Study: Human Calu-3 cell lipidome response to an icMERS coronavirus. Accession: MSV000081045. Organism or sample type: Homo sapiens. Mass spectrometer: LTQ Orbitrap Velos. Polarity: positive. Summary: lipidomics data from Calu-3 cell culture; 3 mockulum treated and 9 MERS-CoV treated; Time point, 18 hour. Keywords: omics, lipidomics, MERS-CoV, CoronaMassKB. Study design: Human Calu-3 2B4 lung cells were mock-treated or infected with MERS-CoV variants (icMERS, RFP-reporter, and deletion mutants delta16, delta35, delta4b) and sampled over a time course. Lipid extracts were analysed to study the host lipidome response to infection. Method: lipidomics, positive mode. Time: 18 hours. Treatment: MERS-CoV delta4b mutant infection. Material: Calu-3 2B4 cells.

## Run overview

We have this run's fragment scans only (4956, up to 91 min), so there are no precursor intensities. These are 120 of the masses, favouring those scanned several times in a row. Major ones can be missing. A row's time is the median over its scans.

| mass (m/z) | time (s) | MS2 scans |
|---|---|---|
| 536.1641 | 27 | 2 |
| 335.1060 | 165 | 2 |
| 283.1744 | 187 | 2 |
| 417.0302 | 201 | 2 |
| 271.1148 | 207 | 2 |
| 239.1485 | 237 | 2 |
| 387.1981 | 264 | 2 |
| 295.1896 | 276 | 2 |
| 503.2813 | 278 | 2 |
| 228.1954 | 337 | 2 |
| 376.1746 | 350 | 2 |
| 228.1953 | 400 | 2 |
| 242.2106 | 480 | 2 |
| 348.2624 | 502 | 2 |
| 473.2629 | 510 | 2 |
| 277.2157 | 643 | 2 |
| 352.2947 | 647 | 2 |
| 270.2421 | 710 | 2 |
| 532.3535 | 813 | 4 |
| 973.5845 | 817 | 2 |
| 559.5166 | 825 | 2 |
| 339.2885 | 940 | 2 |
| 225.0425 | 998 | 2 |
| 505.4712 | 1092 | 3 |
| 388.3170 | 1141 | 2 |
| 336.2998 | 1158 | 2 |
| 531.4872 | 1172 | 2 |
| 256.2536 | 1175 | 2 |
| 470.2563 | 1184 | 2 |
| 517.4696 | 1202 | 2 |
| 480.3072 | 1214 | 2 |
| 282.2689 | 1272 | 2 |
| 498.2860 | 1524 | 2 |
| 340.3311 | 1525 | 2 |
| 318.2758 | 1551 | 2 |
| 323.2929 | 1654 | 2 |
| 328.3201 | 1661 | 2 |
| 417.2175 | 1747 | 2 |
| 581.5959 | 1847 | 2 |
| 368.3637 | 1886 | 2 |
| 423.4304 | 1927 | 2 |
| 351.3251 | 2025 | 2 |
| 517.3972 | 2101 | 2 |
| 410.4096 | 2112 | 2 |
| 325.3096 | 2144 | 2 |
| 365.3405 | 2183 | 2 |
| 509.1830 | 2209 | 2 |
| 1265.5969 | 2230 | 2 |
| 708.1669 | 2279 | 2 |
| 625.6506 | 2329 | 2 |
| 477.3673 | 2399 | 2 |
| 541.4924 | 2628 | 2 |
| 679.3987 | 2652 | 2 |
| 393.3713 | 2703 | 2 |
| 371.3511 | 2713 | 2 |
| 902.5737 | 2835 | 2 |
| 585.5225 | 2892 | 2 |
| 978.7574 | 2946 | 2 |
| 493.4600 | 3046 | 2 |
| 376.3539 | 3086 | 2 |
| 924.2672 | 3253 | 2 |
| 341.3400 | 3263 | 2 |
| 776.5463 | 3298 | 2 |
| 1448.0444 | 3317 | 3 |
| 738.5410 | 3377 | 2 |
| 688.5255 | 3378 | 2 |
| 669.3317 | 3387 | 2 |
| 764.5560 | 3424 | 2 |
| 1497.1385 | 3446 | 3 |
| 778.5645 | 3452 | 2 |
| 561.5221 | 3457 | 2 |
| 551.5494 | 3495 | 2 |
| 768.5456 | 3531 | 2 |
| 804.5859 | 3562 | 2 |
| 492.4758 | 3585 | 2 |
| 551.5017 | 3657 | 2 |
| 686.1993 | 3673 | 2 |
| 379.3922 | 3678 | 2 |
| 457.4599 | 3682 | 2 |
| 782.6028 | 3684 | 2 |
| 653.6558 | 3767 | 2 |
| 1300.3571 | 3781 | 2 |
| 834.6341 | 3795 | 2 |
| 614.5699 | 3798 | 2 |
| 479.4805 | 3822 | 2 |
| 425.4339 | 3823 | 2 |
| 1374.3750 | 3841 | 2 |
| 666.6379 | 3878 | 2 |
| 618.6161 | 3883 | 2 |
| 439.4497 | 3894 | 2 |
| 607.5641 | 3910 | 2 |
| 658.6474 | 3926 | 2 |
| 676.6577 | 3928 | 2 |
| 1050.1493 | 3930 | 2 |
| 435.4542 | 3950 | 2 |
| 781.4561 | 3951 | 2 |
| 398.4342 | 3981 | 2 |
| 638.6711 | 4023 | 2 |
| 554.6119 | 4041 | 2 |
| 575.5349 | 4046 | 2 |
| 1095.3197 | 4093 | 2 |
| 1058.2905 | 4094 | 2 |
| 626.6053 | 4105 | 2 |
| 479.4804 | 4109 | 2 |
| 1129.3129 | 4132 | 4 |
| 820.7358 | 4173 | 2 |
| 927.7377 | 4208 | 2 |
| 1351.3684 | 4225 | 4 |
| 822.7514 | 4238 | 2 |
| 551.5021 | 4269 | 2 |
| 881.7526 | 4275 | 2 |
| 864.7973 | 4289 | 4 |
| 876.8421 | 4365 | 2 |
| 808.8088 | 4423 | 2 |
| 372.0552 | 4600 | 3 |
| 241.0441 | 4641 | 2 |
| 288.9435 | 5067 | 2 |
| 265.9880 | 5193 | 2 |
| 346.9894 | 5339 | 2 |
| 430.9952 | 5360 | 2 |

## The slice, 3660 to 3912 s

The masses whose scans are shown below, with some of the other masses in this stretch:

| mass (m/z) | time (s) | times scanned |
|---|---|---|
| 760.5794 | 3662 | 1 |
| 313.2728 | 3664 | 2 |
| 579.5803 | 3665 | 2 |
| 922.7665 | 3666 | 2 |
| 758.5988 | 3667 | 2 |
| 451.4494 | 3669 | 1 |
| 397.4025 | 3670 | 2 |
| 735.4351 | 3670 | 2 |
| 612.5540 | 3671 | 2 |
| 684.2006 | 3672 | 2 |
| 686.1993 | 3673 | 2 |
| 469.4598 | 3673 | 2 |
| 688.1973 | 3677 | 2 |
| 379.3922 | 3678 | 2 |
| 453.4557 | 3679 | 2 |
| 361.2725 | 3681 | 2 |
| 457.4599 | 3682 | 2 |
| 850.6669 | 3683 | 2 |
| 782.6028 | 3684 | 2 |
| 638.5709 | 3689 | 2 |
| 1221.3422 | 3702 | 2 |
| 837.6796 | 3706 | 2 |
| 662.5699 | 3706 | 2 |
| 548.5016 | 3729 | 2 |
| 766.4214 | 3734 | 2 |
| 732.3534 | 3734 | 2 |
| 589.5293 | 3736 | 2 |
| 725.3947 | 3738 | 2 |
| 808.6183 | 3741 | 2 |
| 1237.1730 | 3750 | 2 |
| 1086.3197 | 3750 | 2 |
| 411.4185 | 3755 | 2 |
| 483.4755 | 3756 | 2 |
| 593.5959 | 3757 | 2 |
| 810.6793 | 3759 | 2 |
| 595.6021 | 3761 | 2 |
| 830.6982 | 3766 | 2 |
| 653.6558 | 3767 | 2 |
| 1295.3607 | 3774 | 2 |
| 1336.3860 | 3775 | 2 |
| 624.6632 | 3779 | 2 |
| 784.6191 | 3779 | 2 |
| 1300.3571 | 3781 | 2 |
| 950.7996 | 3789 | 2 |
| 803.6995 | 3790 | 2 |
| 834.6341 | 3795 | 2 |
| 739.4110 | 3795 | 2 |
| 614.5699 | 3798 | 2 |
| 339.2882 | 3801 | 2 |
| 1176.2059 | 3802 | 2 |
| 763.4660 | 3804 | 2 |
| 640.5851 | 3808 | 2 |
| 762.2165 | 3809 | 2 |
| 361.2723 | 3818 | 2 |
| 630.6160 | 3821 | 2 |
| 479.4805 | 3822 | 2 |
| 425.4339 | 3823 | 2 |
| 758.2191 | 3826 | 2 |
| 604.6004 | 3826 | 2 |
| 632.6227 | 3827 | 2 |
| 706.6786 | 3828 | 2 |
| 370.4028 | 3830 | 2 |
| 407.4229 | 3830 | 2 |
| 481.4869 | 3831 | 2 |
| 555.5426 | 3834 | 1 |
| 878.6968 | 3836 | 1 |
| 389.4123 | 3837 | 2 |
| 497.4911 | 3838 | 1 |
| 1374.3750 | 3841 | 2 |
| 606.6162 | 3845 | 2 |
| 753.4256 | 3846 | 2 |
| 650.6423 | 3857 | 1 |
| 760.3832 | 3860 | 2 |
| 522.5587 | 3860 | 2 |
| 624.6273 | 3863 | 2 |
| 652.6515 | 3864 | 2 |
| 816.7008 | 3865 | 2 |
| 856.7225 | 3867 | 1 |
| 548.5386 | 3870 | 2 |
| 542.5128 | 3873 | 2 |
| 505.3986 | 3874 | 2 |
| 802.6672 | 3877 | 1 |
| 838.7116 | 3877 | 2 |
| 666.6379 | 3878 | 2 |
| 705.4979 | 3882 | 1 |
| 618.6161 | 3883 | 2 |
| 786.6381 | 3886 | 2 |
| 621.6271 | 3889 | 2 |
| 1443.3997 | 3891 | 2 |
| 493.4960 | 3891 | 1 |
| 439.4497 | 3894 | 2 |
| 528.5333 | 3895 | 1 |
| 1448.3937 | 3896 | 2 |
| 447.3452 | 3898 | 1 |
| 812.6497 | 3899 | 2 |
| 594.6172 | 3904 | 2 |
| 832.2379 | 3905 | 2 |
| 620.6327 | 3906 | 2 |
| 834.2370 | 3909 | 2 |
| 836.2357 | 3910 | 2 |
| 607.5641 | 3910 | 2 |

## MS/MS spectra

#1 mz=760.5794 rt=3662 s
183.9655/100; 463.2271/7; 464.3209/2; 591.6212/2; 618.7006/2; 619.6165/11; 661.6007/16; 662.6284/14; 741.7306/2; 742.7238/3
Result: Best ion formula, uncertain: C42H83NO8P+. This scan alone may not settle the call.

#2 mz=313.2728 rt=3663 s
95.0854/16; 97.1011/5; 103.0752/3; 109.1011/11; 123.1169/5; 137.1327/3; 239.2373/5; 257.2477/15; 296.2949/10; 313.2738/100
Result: Probably MG 16:0, C19H38O4, as [M+H-H2O]+.
Peak formulas, by exact mass:
313.2738 = precursor
257.2477 = C16H33O2+ (C3H4O lost)
239.2373 = C16H31O+ (C3H6O2 lost)
137.1327 = C10H17+ (C9H20O3 lost)
123.1169 = C9H15+ (C10H22O3 lost)
109.1011 = C8H13+
103.0752 = C5H11O2+
97.1011 = C7H13+
95.0854 = C7H11+

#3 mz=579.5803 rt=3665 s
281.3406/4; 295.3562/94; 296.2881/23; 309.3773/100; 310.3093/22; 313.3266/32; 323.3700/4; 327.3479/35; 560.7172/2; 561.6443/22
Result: Ion formula C37H75N2O2+; adduct and structure open. This scan alone may not settle the call. Some main peaks are unassigned, so the spectrum may be mixed.

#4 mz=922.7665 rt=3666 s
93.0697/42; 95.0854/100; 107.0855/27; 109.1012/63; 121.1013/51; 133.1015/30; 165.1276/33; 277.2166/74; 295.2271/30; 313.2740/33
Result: Best ion formula, uncertain: C55H104NO9+.
Peak formulas, by exact mass:
313.2740 = C19H37O3+
295.2271 = C18H31O3+
277.2166 = C18H29O2+
165.1276 = C11H17O+
133.1015 = C10H13+
121.1013 = C9H13+
109.1012 = C8H13+
107.0855 = C8H11+
95.0854 = C7H11+
93.0697 = C7H9+

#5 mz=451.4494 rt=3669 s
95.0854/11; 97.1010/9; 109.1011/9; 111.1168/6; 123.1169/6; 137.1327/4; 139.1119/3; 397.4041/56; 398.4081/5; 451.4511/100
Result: Best ion formula, uncertain: C30H59O2+. Another ion of the same compound would help confirm this.
Peak formulas, by exact mass:
451.4511 = precursor
397.4041 = C26H53O2+ (C4H6 lost)
139.1119 = C9H15O+
137.1327 = C10H17+
123.1169 = C9H15+
111.1168 = C8H15+
109.1011 = C8H13+
97.1010 = C7H13+
95.0854 = C7H11+

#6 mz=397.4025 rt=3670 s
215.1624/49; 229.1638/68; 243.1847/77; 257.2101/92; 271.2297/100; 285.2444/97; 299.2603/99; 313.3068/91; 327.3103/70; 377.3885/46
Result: Best ion formula, uncertain: C26H53O2+. Some main peaks are unassigned, so the spectrum may be mixed.

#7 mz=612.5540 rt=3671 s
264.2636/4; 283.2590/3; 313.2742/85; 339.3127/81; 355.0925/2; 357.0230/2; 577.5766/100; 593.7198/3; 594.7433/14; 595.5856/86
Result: Best ion formula, uncertain: C37H74NO5+. This scan alone may not settle the call. Some main peaks are unassigned, so the spectrum may be mixed.

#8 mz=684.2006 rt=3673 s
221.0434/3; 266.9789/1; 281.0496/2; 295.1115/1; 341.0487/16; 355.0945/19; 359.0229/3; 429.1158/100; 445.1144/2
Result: Reads as siloxane background ion. This scan alone may not settle the call.

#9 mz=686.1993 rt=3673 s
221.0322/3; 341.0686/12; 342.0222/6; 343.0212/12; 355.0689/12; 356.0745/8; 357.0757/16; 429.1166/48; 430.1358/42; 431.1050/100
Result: Reads as siloxane background ion. This scan alone may not settle the call.

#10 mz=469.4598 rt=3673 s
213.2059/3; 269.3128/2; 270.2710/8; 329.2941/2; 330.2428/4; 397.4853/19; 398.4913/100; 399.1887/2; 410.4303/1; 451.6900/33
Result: Best ion formula, uncertain: C30H61O3+. This scan alone may not settle the call. Some main peaks are unassigned, so the spectrum may be mixed.

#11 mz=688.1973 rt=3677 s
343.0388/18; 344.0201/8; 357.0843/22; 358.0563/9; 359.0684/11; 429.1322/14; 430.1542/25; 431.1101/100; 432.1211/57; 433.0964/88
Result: Candidate ion formulas, none certain: C34H35NNaO13+, score 0.14. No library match.

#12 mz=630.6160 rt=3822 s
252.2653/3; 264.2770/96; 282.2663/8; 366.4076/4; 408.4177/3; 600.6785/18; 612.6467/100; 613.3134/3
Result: Ion formula C42H80NO2+; adduct and structure open. This scan alone may not settle the call. Some main peaks are unassigned, so the spectrum may be mixed.

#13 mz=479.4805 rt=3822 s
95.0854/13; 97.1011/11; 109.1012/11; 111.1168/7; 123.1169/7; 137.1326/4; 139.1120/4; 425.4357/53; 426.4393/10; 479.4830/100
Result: Best ion formula, uncertain: C32H63O2+.
Peak formulas, by exact mass:
479.4830 = precursor
425.4357 = C28H57O2+ (C4H6 lost)
139.1120 = C9H15O+
137.1326 = C10H17+
123.1169 = C9H15+
111.1168 = C8H15+
109.1012 = C8H13+
97.1011 = C7H13+
95.0854 = C7H11+

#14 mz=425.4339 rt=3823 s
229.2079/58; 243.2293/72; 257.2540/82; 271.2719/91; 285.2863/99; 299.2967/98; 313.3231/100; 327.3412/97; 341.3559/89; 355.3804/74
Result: Best ion formula, uncertain: C28H57O2+. Some main peaks are unassigned, so the spectrum may be mixed.

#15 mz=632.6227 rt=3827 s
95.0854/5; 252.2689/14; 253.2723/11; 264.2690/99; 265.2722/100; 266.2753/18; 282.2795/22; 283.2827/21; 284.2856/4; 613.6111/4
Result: Best ion formula, uncertain: C42H80NO2+. What was isolated is the M+2 isotope of that ion.

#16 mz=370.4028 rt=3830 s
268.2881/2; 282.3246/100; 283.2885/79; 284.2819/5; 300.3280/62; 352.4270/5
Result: Ion formula C24H52NO+; adduct and structure open. This scan alone may not settle the call.

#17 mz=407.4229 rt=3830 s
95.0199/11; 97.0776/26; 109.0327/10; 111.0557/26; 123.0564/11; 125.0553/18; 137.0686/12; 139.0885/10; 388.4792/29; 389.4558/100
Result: Ion formula C28H55O+; adduct and structure open. This scan alone may not settle the call. Some main peaks are unassigned, so the spectrum may be mixed.

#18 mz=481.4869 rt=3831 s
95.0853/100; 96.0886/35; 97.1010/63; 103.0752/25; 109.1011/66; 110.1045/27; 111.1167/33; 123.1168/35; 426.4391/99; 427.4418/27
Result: By mass alone: 123.1168 C9H15+, 111.1167 C8H15+, 109.1011 C8H13+, 97.1010 C7H13+, 95.0853 C7H11+. No formula scored well. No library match.

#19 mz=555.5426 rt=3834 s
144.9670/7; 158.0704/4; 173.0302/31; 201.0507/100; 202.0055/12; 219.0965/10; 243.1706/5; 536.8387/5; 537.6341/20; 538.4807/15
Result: Best ion formula, uncertain: C34H71N2O3+. This scan alone may not settle the call.

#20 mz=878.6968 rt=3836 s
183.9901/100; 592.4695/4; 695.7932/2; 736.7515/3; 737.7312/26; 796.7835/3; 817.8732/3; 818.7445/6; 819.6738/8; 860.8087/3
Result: Best ion formula, uncertain: C52H97NO7P+. Another ion of the same compound would help confirm this. Some main peaks are unassigned, so the spectrum may be mixed.

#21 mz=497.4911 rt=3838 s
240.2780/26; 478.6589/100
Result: Best ion formula, uncertain: C32H65O3+. This scan alone may not settle the call.

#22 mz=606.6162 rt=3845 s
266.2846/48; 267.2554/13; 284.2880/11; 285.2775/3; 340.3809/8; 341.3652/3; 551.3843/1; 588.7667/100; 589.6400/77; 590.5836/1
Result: Ion formula C40H80NO2+; adduct and structure open. This scan alone may not settle the call. Some main peaks are unassigned, so the spectrum may be mixed.

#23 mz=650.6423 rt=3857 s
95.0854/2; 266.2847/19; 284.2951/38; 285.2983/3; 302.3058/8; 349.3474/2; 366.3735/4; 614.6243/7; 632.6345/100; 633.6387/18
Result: Tentatively the lipid Cer 42:1;O2 (C42H83NO3, [M+H]+).
Peak formulas, by exact mass:
632.6345 = C42H82NO2+ (H2O lost)
614.6243 = C42H80NO+ (2 H2O lost)
302.3058 = C18H40NO2+
284.2951 = C18H38NO+
266.2847 = C18H36N+

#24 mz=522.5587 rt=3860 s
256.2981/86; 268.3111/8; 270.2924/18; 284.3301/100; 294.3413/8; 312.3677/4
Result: Best ion formula, uncertain: C35H72NO+.
Chance of each structure for C35H71NO [M+H]+:
30% N-heptadecyloctadecanamide, CCCCCCCCCCCCCCCCCNC(=O)CCCCCCCCCCCCCCCCC
70% something else
Peak formulas, by exact mass:
284.3301 = C19H42N+

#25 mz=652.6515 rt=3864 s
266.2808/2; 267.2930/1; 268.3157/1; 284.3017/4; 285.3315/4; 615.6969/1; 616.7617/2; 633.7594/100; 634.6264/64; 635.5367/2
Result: Reads as inorganic or metal-containing ion.

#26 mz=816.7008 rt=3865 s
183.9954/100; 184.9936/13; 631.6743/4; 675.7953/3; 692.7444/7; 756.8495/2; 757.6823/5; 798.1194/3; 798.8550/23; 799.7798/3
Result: Best ion formula, uncertain: C47H96N2O6P+. What was isolated is the M+1 isotope of that ion.

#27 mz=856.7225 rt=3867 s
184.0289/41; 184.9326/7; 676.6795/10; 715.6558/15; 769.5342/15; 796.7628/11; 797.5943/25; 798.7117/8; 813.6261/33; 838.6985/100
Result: Best ion formula, uncertain: C50H98NO9+. This scan alone may not settle the call. Some main peaks are unassigned, so the spectrum may be mixed.

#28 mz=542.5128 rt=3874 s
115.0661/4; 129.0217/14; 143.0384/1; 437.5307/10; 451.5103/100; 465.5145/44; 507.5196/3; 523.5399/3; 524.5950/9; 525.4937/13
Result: Best ion formula, uncertain: C33H68NO4+.

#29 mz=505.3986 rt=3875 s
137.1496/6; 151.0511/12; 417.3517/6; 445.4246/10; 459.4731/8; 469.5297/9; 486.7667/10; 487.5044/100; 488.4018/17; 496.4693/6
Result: Best ion formula, uncertain: C30H53N2O4+. This scan alone may not settle the call.

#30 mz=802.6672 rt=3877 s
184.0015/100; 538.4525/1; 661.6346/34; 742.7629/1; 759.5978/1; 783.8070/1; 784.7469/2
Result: Best ion formula, uncertain: C46H93NO7P+. This scan alone may not settle the call.
Peak formulas, by exact mass:
184.0015 = C3H7NO6P+

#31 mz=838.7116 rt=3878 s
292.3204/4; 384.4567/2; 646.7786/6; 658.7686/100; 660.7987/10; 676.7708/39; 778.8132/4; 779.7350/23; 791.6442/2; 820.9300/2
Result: Ion formula C50H96NO8+; adduct and structure open. This scan alone may not settle the call. Some main peaks are unassigned, so the spectrum may be mixed.

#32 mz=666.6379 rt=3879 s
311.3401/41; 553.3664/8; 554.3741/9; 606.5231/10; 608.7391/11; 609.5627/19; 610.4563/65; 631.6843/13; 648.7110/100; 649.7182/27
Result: Best ion formula, uncertain: C42H84NO4+. Some main peaks are unassigned, so the spectrum may be mixed.

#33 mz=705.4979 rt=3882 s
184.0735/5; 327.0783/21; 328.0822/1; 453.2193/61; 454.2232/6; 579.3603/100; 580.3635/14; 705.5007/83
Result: Best ion formula, uncertain: C42H70N2NaO3S+. This scan alone may not settle the call.
Peak formulas, by exact mass:
705.5007 = precursor
579.3603 = C33H52N2NaO3S+ (C9H18 lost)
453.2193 = C24H34N2NaO3S+

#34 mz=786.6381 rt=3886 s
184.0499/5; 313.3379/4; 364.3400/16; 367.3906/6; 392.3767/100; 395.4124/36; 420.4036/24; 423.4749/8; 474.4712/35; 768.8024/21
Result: Ion formula C45H89NO7P+; adduct and structure open. This scan alone may not settle the call. Some main peaks are unassigned, so the spectrum may be mixed.

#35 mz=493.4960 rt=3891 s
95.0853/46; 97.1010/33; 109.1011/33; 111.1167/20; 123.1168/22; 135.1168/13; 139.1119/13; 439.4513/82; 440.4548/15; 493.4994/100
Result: Best ion formula, uncertain: C33H65O2+. This scan alone may not settle the call.
Peak formulas, by exact mass:
493.4994 = precursor
439.4513 = C29H59O2+ (C4H6 lost)
139.1119 = C9H15O+
135.1168 = C10H15+
123.1168 = C9H15+
111.1167 = C8H15+
109.1011 = C8H13+
97.1010 = C7H13+
95.0853 = C7H11+

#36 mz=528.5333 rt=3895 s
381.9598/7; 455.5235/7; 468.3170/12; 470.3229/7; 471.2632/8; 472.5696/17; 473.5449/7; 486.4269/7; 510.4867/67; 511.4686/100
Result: Best ion formula, uncertain: C33H70NO3+. This scan alone may not settle the call. Some main peaks are unassigned, so the spectrum may be mixed.

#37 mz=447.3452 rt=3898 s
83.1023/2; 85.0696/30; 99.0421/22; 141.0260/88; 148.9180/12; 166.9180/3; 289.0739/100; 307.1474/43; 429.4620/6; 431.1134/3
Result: Best ion formula, uncertain: C28H47O4+. This scan alone may not settle the call. Some main peaks are unassigned, so the spectrum may be mixed.

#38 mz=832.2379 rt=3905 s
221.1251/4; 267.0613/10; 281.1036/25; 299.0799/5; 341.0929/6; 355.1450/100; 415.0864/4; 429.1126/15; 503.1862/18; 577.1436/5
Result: Reads as siloxane background ion. This scan alone may not settle the call.

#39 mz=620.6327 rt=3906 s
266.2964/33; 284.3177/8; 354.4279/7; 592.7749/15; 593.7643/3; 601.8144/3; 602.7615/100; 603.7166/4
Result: Ion formula C41H82NO2+; adduct and structure open. This scan alone may not settle the call. Some main peaks are unassigned, so the spectrum may be mixed.

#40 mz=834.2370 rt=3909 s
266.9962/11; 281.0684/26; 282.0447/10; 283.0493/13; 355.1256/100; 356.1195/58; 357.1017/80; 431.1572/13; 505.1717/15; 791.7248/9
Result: Reads as siloxane background ion. This scan alone may not settle the call.

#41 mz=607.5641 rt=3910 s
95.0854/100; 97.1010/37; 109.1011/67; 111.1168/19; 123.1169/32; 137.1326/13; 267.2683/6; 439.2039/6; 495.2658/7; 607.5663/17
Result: Ion formula C39H75O4+; adduct and structure open. Class: Glycerolipids.
Peak formulas, by exact mass:
607.5663 = precursor
267.2683 = C18H35O+
137.1326 = C10H17+
123.1169 = C9H15+
111.1168 = C8H15+
109.1011 = C8H13+
97.1010 = C7H13+
95.0854 = C7H11+

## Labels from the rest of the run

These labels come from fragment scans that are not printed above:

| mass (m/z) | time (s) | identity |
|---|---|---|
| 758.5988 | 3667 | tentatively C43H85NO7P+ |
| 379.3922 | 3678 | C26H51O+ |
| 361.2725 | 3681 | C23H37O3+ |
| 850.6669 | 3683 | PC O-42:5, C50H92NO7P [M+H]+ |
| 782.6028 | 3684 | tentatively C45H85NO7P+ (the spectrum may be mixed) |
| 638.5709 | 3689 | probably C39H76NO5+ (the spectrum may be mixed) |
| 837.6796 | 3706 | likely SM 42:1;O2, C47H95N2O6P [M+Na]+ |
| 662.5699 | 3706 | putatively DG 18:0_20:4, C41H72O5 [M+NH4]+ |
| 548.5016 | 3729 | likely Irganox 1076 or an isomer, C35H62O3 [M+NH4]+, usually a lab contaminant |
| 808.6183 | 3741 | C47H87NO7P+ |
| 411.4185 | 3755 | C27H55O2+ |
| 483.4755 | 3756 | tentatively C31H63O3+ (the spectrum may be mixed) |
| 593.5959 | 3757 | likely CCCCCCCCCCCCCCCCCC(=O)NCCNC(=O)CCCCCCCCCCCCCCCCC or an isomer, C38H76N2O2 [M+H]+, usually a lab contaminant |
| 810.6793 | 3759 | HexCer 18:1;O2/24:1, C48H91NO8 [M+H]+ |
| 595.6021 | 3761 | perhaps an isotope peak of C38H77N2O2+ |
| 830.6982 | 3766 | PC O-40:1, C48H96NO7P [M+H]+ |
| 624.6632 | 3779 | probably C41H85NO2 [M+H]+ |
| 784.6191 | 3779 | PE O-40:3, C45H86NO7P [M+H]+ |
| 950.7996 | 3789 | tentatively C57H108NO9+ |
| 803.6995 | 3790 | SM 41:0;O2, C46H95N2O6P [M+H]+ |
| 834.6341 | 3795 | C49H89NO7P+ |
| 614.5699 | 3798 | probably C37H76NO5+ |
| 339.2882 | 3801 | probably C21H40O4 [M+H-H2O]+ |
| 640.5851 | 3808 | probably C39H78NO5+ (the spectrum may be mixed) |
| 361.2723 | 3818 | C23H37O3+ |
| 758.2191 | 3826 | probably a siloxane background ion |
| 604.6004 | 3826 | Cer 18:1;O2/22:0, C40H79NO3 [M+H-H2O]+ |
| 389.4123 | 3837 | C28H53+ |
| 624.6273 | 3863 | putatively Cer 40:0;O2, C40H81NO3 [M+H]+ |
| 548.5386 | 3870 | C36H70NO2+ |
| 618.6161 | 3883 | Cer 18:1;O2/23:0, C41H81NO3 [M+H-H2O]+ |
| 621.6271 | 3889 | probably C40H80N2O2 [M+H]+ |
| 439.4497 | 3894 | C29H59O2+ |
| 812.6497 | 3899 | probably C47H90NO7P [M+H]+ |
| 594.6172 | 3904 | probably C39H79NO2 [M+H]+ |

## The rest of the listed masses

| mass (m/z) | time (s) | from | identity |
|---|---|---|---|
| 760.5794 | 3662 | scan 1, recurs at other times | tentatively C42H83NO8P+ (perhaps background, or a peak's tail) |
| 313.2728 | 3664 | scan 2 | likely MG 16:0, C19H38O4 [M+H-H2O]+ |
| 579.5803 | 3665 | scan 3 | probably C37H75N2O2+ (the spectrum may be mixed) |
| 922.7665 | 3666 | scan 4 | tentatively C55H104NO9+ |
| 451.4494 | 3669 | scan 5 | tentatively C30H59O2+ |
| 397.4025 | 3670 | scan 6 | tentatively C26H53O2+ (the spectrum may be mixed) |
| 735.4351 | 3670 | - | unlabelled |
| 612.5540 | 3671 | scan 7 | tentatively C37H74NO5+ (the spectrum may be mixed) |
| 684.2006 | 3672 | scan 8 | probably a siloxane background ion |
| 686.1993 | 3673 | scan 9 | probably a siloxane background ion |
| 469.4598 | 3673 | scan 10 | tentatively C30H61O3+ (the spectrum may be mixed) |
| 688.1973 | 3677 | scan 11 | unlabelled |
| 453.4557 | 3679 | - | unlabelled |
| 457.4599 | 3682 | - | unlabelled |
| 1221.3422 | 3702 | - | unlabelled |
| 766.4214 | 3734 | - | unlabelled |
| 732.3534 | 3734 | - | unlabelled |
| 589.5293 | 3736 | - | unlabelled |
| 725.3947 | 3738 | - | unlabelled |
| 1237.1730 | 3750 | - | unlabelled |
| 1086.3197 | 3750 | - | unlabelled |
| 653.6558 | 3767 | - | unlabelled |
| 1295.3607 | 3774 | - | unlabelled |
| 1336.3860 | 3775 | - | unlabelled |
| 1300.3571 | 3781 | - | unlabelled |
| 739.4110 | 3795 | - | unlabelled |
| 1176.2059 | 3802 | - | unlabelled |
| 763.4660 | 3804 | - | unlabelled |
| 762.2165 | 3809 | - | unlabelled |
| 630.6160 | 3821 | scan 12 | probably C42H80NO2+ (the spectrum may be mixed) |
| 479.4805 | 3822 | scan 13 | tentatively C32H63O2+ |
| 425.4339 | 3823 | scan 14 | tentatively C28H57O2+ (the spectrum may be mixed) |
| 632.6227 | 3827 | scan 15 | perhaps an isotope peak of C42H80NO2+ |
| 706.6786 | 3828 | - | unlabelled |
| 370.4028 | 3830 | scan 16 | probably C24H52NO+ |
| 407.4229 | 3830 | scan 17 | probably C28H55O+ (the spectrum may be mixed) |
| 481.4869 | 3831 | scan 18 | unlabelled |
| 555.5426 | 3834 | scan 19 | tentatively C34H71N2O3+ |
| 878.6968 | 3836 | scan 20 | tentatively C52H97NO7P+ (the spectrum may be mixed) |
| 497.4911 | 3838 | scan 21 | tentatively C32H65O3+ |
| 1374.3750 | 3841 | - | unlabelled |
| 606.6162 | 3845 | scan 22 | probably C40H80NO2+ (the spectrum may be mixed) |
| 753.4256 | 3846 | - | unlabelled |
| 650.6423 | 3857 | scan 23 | tentatively Cer 42:1;O2, C42H83NO3 [M+H]+ |
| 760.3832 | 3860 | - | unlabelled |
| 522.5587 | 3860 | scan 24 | tentatively C35H72NO+ |
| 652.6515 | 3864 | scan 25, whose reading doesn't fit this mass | unlabelled |
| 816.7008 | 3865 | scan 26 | perhaps an isotope peak of C47H96N2O6P+ |
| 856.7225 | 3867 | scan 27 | tentatively C50H98NO9+ (the spectrum may be mixed) |
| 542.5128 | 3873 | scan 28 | tentatively C33H68NO4+ |
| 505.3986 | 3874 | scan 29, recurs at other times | tentatively C30H53N2O4+ (perhaps background, or a peak's tail) |
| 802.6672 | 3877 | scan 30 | tentatively C46H93NO7P+ |
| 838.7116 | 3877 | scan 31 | probably C50H96NO8+ (the spectrum may be mixed) |
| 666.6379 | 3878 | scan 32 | tentatively C42H84NO4+ (the spectrum may be mixed) |
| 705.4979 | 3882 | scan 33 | tentatively C42H70N2NaO3S+ |
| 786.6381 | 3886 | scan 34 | probably C45H89NO7P+ (the spectrum may be mixed) |
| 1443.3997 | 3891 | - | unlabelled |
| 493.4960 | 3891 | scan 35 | tentatively C33H65O2+ |
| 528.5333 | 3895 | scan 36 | tentatively C33H70NO3+ (the spectrum may be mixed) |
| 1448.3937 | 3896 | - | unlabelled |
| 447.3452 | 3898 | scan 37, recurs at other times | tentatively C28H47O4+ (the spectrum may be mixed) (perhaps background, or a peak's tail) |
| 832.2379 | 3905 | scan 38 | probably a siloxane background ion |
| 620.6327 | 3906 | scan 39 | probably C41H82NO2+ (the spectrum may be mixed) |
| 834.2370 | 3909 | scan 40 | probably a siloxane background ion |
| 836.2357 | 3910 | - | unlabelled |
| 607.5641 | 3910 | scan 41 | C39H75O4+ |